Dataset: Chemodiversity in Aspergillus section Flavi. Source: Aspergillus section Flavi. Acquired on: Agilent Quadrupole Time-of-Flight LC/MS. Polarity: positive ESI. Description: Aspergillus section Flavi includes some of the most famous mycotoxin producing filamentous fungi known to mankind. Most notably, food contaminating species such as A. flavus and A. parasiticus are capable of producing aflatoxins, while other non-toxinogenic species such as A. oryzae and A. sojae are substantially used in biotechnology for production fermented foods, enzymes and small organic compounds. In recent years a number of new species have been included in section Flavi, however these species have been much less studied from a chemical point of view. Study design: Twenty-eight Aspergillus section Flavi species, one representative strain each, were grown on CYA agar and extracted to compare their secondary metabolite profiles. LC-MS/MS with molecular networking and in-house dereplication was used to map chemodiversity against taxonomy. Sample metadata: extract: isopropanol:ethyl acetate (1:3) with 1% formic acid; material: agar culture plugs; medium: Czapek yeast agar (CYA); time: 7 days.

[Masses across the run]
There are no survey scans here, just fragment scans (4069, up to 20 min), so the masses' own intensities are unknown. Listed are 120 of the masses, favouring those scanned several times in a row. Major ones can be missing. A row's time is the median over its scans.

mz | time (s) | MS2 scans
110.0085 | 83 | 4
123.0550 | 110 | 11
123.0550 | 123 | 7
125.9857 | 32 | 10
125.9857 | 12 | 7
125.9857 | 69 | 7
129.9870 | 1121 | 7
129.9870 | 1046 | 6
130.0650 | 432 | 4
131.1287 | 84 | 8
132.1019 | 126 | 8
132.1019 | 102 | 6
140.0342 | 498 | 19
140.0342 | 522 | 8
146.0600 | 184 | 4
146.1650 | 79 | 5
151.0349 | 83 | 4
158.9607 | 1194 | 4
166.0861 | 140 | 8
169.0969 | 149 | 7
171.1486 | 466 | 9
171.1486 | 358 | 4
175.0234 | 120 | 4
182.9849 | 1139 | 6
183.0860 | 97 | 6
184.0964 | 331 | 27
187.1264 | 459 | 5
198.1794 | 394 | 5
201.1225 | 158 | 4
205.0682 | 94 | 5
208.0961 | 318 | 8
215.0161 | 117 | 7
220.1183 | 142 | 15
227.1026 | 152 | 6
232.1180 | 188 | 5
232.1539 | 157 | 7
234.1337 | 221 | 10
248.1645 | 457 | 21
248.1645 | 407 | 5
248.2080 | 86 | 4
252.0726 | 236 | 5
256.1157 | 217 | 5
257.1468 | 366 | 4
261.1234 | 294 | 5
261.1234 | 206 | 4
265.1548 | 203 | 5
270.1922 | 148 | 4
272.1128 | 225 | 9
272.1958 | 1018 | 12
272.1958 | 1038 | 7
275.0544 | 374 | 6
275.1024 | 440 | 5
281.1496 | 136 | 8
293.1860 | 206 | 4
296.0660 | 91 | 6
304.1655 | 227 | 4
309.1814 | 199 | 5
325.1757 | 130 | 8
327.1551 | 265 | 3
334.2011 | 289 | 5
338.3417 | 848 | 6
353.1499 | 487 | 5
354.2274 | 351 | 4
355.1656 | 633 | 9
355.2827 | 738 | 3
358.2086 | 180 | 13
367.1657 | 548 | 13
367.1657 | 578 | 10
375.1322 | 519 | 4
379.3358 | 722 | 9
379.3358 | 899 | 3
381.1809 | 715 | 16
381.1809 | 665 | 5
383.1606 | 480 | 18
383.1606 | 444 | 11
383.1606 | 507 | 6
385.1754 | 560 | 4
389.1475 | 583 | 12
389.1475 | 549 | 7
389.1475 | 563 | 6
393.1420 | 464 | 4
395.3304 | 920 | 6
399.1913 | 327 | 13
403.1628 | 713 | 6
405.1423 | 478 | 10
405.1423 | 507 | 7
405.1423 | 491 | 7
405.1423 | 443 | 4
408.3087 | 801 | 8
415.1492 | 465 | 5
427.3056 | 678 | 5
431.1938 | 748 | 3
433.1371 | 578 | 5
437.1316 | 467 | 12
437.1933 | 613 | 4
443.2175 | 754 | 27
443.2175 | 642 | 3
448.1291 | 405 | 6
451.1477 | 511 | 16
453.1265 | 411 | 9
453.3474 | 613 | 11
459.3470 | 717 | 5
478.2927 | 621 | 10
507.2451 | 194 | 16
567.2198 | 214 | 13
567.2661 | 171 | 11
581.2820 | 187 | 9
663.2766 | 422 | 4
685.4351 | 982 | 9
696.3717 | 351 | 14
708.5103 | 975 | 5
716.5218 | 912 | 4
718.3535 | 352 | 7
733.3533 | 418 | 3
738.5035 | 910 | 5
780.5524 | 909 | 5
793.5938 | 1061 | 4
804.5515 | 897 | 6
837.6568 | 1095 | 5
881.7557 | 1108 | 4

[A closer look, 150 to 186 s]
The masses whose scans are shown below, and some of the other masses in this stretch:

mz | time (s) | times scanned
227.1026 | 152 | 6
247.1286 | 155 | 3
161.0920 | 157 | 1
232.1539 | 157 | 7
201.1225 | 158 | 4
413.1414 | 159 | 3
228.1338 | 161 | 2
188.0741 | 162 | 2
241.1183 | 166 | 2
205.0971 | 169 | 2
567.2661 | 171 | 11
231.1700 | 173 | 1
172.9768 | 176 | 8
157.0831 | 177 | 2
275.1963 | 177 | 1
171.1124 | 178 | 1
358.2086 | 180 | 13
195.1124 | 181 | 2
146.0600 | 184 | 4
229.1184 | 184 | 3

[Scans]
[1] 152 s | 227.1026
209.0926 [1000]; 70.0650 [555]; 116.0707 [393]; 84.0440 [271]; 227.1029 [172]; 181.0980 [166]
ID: Putatively PyroGlu-Pro (C10H14N2O4, [M+H]+): C(=O)(O)C1CCCN1C(=O)C1CCC(=O)N1. Compound class: Organic acids and derivatives > Carboxylic acids and derivatives.
Annotated peaks:
- 70.0650 = C4H8N+ pyrrolinium (proline/pyrrolidine immonium)
- 84.0440 = C4H6NO+ from *C1CCC(=O)N1
- 116.0707 = C5H10NO2+ loss of C5H5NO2
- 227.1029 = C10H15N2O4+ (precursor)

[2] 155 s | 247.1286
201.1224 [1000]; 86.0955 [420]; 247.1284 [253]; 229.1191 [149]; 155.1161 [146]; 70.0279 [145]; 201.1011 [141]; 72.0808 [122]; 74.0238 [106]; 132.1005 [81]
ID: Ion C10H19N2O5+, likely [M+H]+ of C10H18N2O5; structure open.
Possible structures for C10H18N2O5 [M+H]+ (probability):
- beta-Aspartylleucine, CC(C)CC(NC(=O)CC(N)C(=O)O)C(=O)O 0.43
- Asp-Ile, CCC(C)C(NC(=O)C(N)CC(=O)O)C(=O)O 0.03
- something else 0.54
Annotated peaks:
- 70.0279 = C3H4NO+ loss of C7H15NO4
- 72.0808 = C4H10N+ loss of C6H9NO5
- 74.0238 = C2H4NO2+ loss of C8H15NO3
- 86.0955 = C5H12N+ loss of C5H7NO5
- 132.1005 = C6H14NO2+ loss of C4H5NO3
- 201.1224 = C9H17N2O3+ loss of CH2O2
- 247.1284 = C10H19N2O5+ (precursor)

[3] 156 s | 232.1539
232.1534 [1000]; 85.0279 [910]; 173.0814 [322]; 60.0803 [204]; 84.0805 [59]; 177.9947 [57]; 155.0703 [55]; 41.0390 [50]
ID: CAR 4:0, C11H21NO4, [M+H]+; acylcarnitine by its class-specific fragments.
Annotated peaks:
- 41.0390 = C3H5+ loss of C8H17NO4
- 60.0803 = C3H10N+ loss of C8H12O4
- 84.0805 = C5H10N+ loss of C6H12O4
- 85.0279 = C4H5O2+ loss of C7H17NO2
- 155.0703 = C8H11O3+
- 232.1534 = C11H22NO4+ (precursor)

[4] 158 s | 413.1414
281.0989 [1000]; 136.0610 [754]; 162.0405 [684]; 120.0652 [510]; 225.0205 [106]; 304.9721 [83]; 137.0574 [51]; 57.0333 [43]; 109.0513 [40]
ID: Likely N6-Threonylcarbamoyladenosine, CC(O)C(NC(=O)Nc1ncnc2c1ncn2C1OC(CO)C(O)C1O)C(=O)O (C15H20N6O8, [M+H]+). Class: Purine nucleosides.
Possible structures for C15H20N6O8 [M+H]+ (probability):
- N6-Threonylcarbamoyladenosine, CC(O)C(NC(=O)Nc1ncnc2c1ncn2C1OC(CO)C(O)C1O)C(=O)O 0.75
- something else 0.25
Annotated peaks:
- 57.0333 = C3H5O+
- 109.0513 = C4H5N4+
- 120.0652 = C4H10NO3+ from *NC(C(=O)O)C(C)O
- 162.0405 = C6H4N5O+
- 281.0989 = C10H13N6O4+ from *n1cnc2c(NC(=O)NC(C(=O)O)C(C)O)ncnc21

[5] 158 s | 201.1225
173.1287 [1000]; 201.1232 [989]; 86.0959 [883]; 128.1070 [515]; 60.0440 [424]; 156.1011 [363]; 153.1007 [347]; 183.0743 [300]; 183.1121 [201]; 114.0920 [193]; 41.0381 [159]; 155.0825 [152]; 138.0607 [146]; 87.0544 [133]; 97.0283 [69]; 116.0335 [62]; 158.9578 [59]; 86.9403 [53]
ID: Composition C9H17N2O3+; not identified further. May be an in-source fragment.
Annotated peaks:
- 41.0381 = C3H5+ loss of C6H12N2O3
- 60.0440 = C2H6NO+ loss of C7H11NO2
- 86.0959 = C5H12N+ loss of C4H5NO3
- 87.0544 = C3H7N2O+ loss of C6H10O2
- 97.0283 = C5H5O2+ loss of C4H12N2O
- 116.0335 = C4H6NO3+ loss of C5H11N
- 128.1070 = C7H14NO+ loss of C2H3NO2
- 156.1011 = C8H14NO2+ loss of CH3NO
- 173.1287 = C8H17N2O2+ loss of CO
- 183.1121 = C9H15N2O2+ loss of H2O
- 201.1232 = C9H17N2O3+ (precursor)

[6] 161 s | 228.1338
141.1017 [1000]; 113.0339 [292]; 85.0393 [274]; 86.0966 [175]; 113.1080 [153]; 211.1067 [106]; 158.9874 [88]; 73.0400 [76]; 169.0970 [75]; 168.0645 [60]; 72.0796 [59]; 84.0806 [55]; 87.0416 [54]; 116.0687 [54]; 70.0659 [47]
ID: Ion C10H18N3O3+, likely [M+H]+ of C10H17N3O3; structure open. Class: Carboxylic acids and derivatives.
Possible structures for C10H17N3O3 [M+H]+ (probability):
- Cordycedipeptide A, CCC(C)C1NC(=O)C(CC(N)=O)NC1=O 0.38
- CC(C)CC1NC(=O)C(CC(N)=O)NC1=O 0.18
- something else 0.44
Annotated peaks:
- 72.0796 = C4H10N+ loss of C6H8N2O3
- 73.0400 = C2H5N2O+ loss of C8H13NO2
- 84.0806 = C5H10N+ loss of C5H8N2O3
- 85.0393 = C3H5N2O+ loss of C7H13NO2
- 86.0966 = C5H12N+ loss of C5H6N2O3
- 113.0339 = C4H5N2O2+ loss of C6H13NO
- 141.1017 = C7H13N2O+ loss of C3H5NO2
- 168.0645 = C8H10NO3+ loss of C2H8N2
- 169.0970 = C8H13N2O2+ loss of C2H5NO
- 211.1067 = C10H15N2O3+ loss of NH3

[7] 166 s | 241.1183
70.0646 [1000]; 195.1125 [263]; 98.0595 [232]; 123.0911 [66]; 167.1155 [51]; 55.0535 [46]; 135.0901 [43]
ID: Ion C11H17N2O4+, likely [M+H]+ of C11H16N2O4; structure open. Class: Carboxylic acids and derivatives.
Possible structures for C11H16N2O4 [M+H]+ (probability):
- Matsudipeptide A, CC1OOC(C)N2C(=O)C3CCCN3C(=O)C12 0.22
- O=C1CCCC(C(=O)N2CCCC2C(=O)O)N1 (in silico) 0.05
- CC1(O)CCN2C(=O)C3CCCN3C(=O)C21O (in silico) 0.03
- O=CN1CCCC1C(=O)N1CCCC1C(=O)O (in silico) 0.03
- something else 0.67
Annotated peaks:
- 55.0535 = C4H7+ loss of C7H10N2O4
- 70.0646 = C4H8N+ loss of C7H9NO4
- 98.0595 = C5H8NO+ loss of C6H9NO3
- 123.0911 = C7H11N2+ loss of C4H6O4
- 195.1125 = C10H15N2O2+ loss of CH2O2

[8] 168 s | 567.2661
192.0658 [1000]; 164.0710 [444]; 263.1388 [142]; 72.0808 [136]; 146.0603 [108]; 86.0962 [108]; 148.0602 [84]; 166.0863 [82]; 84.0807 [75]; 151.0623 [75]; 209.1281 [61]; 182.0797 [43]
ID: Likely CCC1(C)Oc2cc(ccc2O)C(O)C(NC)C(=O)NC(C(C)C)C(=O)NC1C(=O)NC(CCC(=O)O)C(=O)O or a close isomer (C26H38N4O10, [M+H]+). Class: Carboxylic acids and derivatives.
Annotated peaks:
- 72.0808 = C4H10N+
- 84.0807 = C5H10N+
- 86.0962 = C5H12N+
- 146.0603 = C9H8NO+
- 148.0602 = C5H10NO4+
- 164.0710 = C9H10NO2+
- 166.0863 = C9H12NO2+
- 192.0658 = C10H10NO3+
- 209.1281 = C11H17N2O2+
- 263.1388 = C14H19N2O3+

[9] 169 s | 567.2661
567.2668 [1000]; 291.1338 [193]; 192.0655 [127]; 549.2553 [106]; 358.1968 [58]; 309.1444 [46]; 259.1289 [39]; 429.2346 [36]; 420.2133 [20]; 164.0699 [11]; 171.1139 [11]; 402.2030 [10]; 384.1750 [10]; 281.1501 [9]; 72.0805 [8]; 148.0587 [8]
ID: Tentatively CCC1(C)Oc2cc(ccc2O)C(O)C(NC)C(=O)NC(C(C)C)C(=O)NC1C(=O)NC(CCC(=O)O)C(=O)O or a related isomer (C26H38N4O10, [M+H]+). This scan alone may not settle the call.
Annotated peaks:
- 72.0805 = C4H10N+
- 164.0699 = C9H10NO2+
- 192.0655 = C10H10NO3+
- 259.1289 = C11H19N2O5+
- 291.1338 = C15H19N2O4+
- 309.1444 = C15H21N2O5+
- 358.1968 = C16H28N3O6+
- 384.1750 = C17H26N3O7+ loss of C9H13NO3
- 549.2553 = C26H37N4O9+ loss of H2O
- 567.2668 = C26H39N4O10+ (precursor)

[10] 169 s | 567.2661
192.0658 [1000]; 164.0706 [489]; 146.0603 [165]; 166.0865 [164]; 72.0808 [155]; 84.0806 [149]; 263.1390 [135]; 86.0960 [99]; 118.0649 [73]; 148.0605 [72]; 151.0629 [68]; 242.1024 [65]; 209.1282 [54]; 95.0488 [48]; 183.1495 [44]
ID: Likely CCC1(C)Oc2cc(ccc2O)C(O)C(NC)C(=O)NC(C(C)C)C(=O)NC1C(=O)NC(CCC(=O)O)C(=O)O or a close isomer (C26H38N4O10, [M+H]+). Class: Carboxylic acids and derivatives.
Annotated peaks:
- 72.0808 = C4H10N+
- 84.0806 = C5H10N+
- 86.0960 = C5H12N+
- 95.0488 = C6H7O+
- 118.0649 = C8H8N+
- 146.0603 = C9H8NO+
- 148.0605 = C5H10NO4+
- 164.0706 = C9H10NO2+
- 166.0865 = C9H12NO2+
- 183.1495 = C10H19N2O+
- 192.0658 = C10H10NO3+
- 209.1282 = C11H17N2O2+
- 242.1024 = C11H16NO5+
- 263.1390 = C14H19N2O3+

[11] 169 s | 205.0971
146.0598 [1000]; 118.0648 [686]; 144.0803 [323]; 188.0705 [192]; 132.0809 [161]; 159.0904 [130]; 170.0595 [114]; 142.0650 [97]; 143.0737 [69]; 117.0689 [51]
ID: Tryptophan, C11H12N2O2, [M+H]+, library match (level 2). SMILES NC(Cc1c[nH]c2ccccc12)C(=O)O. Belongs to Organoheterocyclic compounds > Indoles and derivatives.
Annotated peaks:
- 117.0689 = C9H9+ loss of C2H4N2O2
- 118.0648 = C8H8N+ from *c1c[nH]c2ccccc12
- 132.0809 = C9H10N+ from *Cc1c[nH]c2ccccc12
- 142.0650 = C10H8N+ loss of CH5NO2
- 144.0803 = C10H10N+ loss of CH3NO2
- 146.0598 = C9H8NO+ loss of C2H5NO
- 159.0904 = C10H11N2+ tryptophan immonium
- 170.0595 = C11H8NO+ loss of H2O + NH3
- 188.0705 = C11H10NO2+ loss of NH3

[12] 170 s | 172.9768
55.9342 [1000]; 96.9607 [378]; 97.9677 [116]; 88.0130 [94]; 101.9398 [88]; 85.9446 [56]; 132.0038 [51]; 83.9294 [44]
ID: Likely inorganic or metal-containing ion.

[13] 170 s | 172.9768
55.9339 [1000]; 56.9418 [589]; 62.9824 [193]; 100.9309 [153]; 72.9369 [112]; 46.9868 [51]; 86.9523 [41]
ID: Likely inorganic or metal-containing ion.

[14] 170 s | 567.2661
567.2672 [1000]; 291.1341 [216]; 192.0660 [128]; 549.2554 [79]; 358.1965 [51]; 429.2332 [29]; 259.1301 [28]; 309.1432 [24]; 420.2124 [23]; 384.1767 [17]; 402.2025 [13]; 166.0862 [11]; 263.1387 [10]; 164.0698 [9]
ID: Tentatively CCC1(C)Oc2cc(ccc2O)C(O)C(NC)C(=O)NC(C(C)C)C(=O)NC1C(=O)NC(CCC(=O)O)C(=O)O or a related isomer (C26H38N4O10, [M+H]+). This scan alone may not settle the call.
Annotated peaks:
- 164.0698 = C9H10NO2+
- 166.0862 = C9H12NO2+
- 259.1301 = C14H17N3O2+•
- 263.1387 = C14H19N2O3+
- 291.1341 = C15H19N2O4+
- 309.1432 = C15H21N2O5+
- 358.1965 = C16H28N3O6+
- 420.2124 = C21H30N3O6+ loss of C5H9NO4
- 429.2332 = C19H33N4O7+ loss of C7H6O3
- 549.2554 = C26H37N4O9+ loss of H2O
- 567.2672 = C26H39N4O10+ (precursor)

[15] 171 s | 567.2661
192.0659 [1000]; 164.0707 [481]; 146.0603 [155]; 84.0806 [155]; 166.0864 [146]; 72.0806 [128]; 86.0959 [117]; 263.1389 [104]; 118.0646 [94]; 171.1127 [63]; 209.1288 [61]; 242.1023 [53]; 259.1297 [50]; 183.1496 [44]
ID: Likely CCC1(C)Oc2cc(ccc2O)C(O)C(NC)C(=O)NC(C(C)C)C(=O)NC1C(=O)NC(CCC(=O)O)C(=O)O or a close isomer (C26H38N4O10, [M+H]+). Class: Carboxylic acids and derivatives.
Annotated peaks:
- 72.0806 = C4H10N+
- 84.0806 = C5H10N+
- 86.0959 = C5H12N+
- 118.0646 = C8H8N+
- 146.0603 = C9H8NO+
- 164.0707 = C9H10NO2+
- 166.0864 = C9H12NO2+
- 171.1127 = C8H15N2O2+
- 183.1496 = C10H19N2O+
- 192.0659 = C10H10NO3+
- 242.1023 = C11H16NO5+
- 263.1389 = C14H19N2O3+

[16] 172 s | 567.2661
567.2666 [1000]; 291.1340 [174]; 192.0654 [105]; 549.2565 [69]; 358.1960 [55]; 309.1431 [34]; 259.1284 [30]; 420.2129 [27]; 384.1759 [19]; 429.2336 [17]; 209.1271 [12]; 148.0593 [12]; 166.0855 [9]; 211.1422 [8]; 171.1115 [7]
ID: Tentatively CCC1(C)Oc2cc(ccc2O)C(O)C(NC)C(=O)NC(C(C)C)C(=O)NC1C(=O)NC(CCC(=O)O)C(=O)O or a related isomer (C26H38N4O10, [M+H]+). This scan alone may not settle the call.
Annotated peaks:
- 148.0593 = C5H10NO4+
- 166.0855 = C9H12NO2+
- 171.1115 = C8H15N2O2+
- 192.0654 = C10H10NO3+
- 209.1271 = C11H17N2O2+
- 259.1284 = C11H19N2O5+
- 291.1340 = C15H19N2O4+
- 309.1431 = C15H21N2O5+
- 358.1960 = C16H28N3O6+
- 384.1759 = C17H26N3O7+ loss of C9H13NO3
- 429.2336 = C19H33N4O7+ loss of C7H6O3
- 567.2666 = C26H39N4O10+ (precursor)

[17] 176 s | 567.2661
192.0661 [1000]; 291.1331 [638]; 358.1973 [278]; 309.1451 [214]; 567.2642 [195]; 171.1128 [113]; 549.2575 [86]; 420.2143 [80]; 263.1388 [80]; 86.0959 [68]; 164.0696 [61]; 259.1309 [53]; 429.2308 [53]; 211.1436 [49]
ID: Tentative composition C26H39N4O10+. This scan alone may not settle the call.
Annotated peaks:
- 86.0959 = C5H12N+
- 164.0696 = C9H10NO2+
- 171.1128 = C8H15N2O2+
- 211.1436 = C11H19N2O2+
- 263.1388 = C14H19N2O3+
- 291.1331 = C15H19N2O4+
- 309.1451 = C18H19N3O2+•
- 567.2642 = C26H39N4O10+ (precursor)

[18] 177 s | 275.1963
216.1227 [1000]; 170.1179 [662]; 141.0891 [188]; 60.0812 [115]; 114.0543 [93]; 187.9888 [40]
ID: Ion C13H27N2O4+, likely [M+H]+ of C13H26N2O4; structure open. This scan alone may not settle the call.
Annotated peaks:
- 60.0812 = C3H10N+
- 114.0543 = C5H8NO2+ loss of C8H19NO2
- 170.1179 = C9H16NO2+ loss of C4H11NO2
- 216.1227 = C10H18NO4+ loss of C3H9N

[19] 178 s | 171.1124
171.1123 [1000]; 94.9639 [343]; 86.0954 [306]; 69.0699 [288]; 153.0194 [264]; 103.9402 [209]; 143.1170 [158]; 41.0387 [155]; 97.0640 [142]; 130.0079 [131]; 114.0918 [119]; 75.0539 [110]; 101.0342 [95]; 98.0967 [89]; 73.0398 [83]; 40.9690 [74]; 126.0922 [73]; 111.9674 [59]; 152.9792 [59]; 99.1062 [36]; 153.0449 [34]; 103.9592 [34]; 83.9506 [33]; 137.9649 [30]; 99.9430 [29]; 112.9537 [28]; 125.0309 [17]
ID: Tentative composition C8H15N2O2+.
Annotated peaks:
- 41.0387 = C3H5+ loss of C5H10N2O2
- 69.0699 = C5H9+ loss of C3H6N2O2
- 73.0398 = C2H5N2O+ loss of C6H10O
- 86.0954 = C5H12N+ loss of C3H3NO2
- 97.0640 = C6H9O+ loss of C2H6N2O
- 98.0967 = C6H12N+ loss of C2H3NO2
- 101.0342 = C3H5N2O2+ loss of C5H10
- 114.0918 = C6H12NO+ loss of C2H3NO
- 143.1170 = C7H15N2O+ loss of CO
- 171.1123 = C8H15N2O2+ (precursor)

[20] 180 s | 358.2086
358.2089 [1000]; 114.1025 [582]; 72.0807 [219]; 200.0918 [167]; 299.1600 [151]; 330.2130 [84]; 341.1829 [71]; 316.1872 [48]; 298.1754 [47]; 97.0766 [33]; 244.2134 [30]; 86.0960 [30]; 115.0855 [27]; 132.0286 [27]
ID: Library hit: 3-[[(2S)-1-(4-carbamimidamidobutylamino)-4-methyl-1-oxopentan-2-yl]carbamoyl]oxirane-2-carboxylic acid; C15H27N5O5; [M+H]+; CC(C)CC(NC(=O)C1OC1C(=O)O)C(=O)NCCCCN=C(N)N. Stereochemistry is not determined. Class: Epoxides.
Annotated peaks:
- 72.0807 = C4H10N+
- 86.0960 = C5H12N+
- 97.0766 = C5H9N2+
- 114.1025 = C5H12N3+
- 115.0855 = C5H11N2O+
- 200.0918 = C9H14NO4+ loss of C6H14N4O
- 298.1754 = C14H24N3O4+ loss of CH4N2O
- 299.1600 = C14H23N2O5+ loss of CH5N3
- 330.2130 = C14H28N5O4+ loss of CO
- 358.2089 = C15H28N5O5+ (precursor)

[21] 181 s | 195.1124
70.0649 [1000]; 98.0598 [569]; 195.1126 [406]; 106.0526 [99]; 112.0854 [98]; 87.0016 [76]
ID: Composition C10H15N2O2+; not identified further.
Annotated peaks:
- 70.0649 = C4H8N+ loss of C6H7NO2
- 98.0598 = C5H8NO+ loss of C5H7NO
- 195.1126 = C10H15N2O2+ (precursor)

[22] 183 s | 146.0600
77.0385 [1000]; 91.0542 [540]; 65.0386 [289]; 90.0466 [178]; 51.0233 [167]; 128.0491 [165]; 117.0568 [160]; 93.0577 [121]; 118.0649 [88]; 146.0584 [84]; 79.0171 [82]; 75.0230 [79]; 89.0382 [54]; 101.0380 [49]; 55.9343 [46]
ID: Composition C9H8NO+; not identified further. Class: Quinolines and derivatives.
Annotated peaks:
- 51.0233 = C4H3+ loss of C5H5NO
- 65.0386 = C5H5+ loss of C4H3NO
- 77.0385 = C6H5+ loss of C3H3NO
- 79.0171 = C5H3O+ loss of C4H5N
- 89.0382 = C7H5+ loss of C2H3NO
- 90.0466 = C7H6+•
- 91.0542 = C7H7+ loss of C2HNO
- 93.0577 = C6H7N+•
- 101.0380 = C8H5+ loss of CH3NO
- 117.0568 = C8H7N+•
- 118.0649 = C8H8N+ loss of CO
- 128.0491 = C9H6N+ loss of H2O
- 146.0584 = C9H8NO+ (precursor)

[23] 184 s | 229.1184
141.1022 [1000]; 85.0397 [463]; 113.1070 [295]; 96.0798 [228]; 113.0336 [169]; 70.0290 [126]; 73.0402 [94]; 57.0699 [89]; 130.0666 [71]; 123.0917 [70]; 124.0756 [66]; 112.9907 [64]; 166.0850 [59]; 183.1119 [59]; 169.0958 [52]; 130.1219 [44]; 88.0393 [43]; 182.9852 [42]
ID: Ion C10H17N2O4+, likely [M+H]+ of C10H16N2O4; structure open. Class: Carboxylic acids and derivatives.
Possible structures for C10H16N2O4 [M+H]+ (probability):
- 2-(5-butan-2-yl-3,6-dioxopiperazin-2-yl)acetic acid, CCC(C)C1NC(=O)C(CC(=O)O)NC1=O (in silico) 0.10
- CC(C)CC1NC(=O)C(CC(=O)O)NC1=O 0.09
- something else 0.81
Annotated peaks:
- 57.0699 = C4H9+ loss of C6H8N2O4
- 70.0290 = C3H4NO+ loss of C7H13NO3
- 73.0402 = C2H5N2O+ loss of C8H12O3
- 85.0397 = C3H5N2O+ loss of C7H12O3
- 88.0393 = C3H6NO2+ loss of C7H11NO2
- 96.0798 = C6H10N+ loss of C4H7NO4
- 113.0336 = C4H5N2O2+ loss of C6H12O2
- 113.1070 = C6H13N2+ loss of C4H4O4
- 123.0917 = C7H11N2+ loss of C3H6O4
- 124.0756 = C7H10NO+ loss of C3H7NO3
- 130.1219 = C7H16NO+ loss of C3HNO3
- 141.1022 = C7H13N2O+ loss of C3H4O3
- 166.0850 = C9H12NO2+ loss of CH5NO2
- 169.0958 = C8H13N2O2+ loss of C2H4O2
- 183.1119 = C9H15N2O2+ loss of CH2O2

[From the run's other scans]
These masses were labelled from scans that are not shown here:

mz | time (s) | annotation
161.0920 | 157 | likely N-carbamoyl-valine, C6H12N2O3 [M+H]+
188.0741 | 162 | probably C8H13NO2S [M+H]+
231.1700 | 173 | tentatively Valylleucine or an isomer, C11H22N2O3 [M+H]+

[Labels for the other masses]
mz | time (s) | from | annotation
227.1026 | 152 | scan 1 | putatively PyroGlu-Pro, C10H14N2O4 [M+H]+
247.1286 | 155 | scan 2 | probably C10H18N2O5 [M+H]+
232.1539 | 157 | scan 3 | CAR 4:0, C11H21NO4 [M+H]+
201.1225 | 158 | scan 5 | C9H17N2O3+
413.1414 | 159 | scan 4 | likely N6-Threonylcarbamoyladenosine, C15H20N6O8 [M+H]+
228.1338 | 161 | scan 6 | probably C10H17N3O3 [M+H]+
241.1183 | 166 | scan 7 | probably C11H16N2O4 [M+H]+
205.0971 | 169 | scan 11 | putatively Tryptophan, C11H12N2O2 [M+H]+
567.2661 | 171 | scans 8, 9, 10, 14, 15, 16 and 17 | likely CCC1(C)Oc2cc(ccc2O)C(O)C(NC)C(=O)NC(C(C)C)C(=O)NC1C(=O)NC(CCC(=O)O)C(=O)O or an isomer, C26H38N4O10 [M+H]+
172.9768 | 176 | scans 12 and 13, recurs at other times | probably an inorganic or metal-containing ion (perhaps background, or a peak's tail)
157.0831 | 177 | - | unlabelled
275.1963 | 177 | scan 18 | probably C13H26N2O4 [M+H]+
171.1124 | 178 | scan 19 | tentatively C8H15N2O2+
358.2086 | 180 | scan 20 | putatively 3-[[(2S)-1-(4-carbamimidamidobutylamino)-4-methyl-1-oxopentan-2-yl]carbamoyl]oxirane-2-carboxylic acid or an isomer, C15H27N5O5 [M+H]+, usually a lab contaminant
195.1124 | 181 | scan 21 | C10H15N2O2+
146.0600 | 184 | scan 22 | C9H8NO+
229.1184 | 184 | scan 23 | probably C10H16N2O4 [M+H]+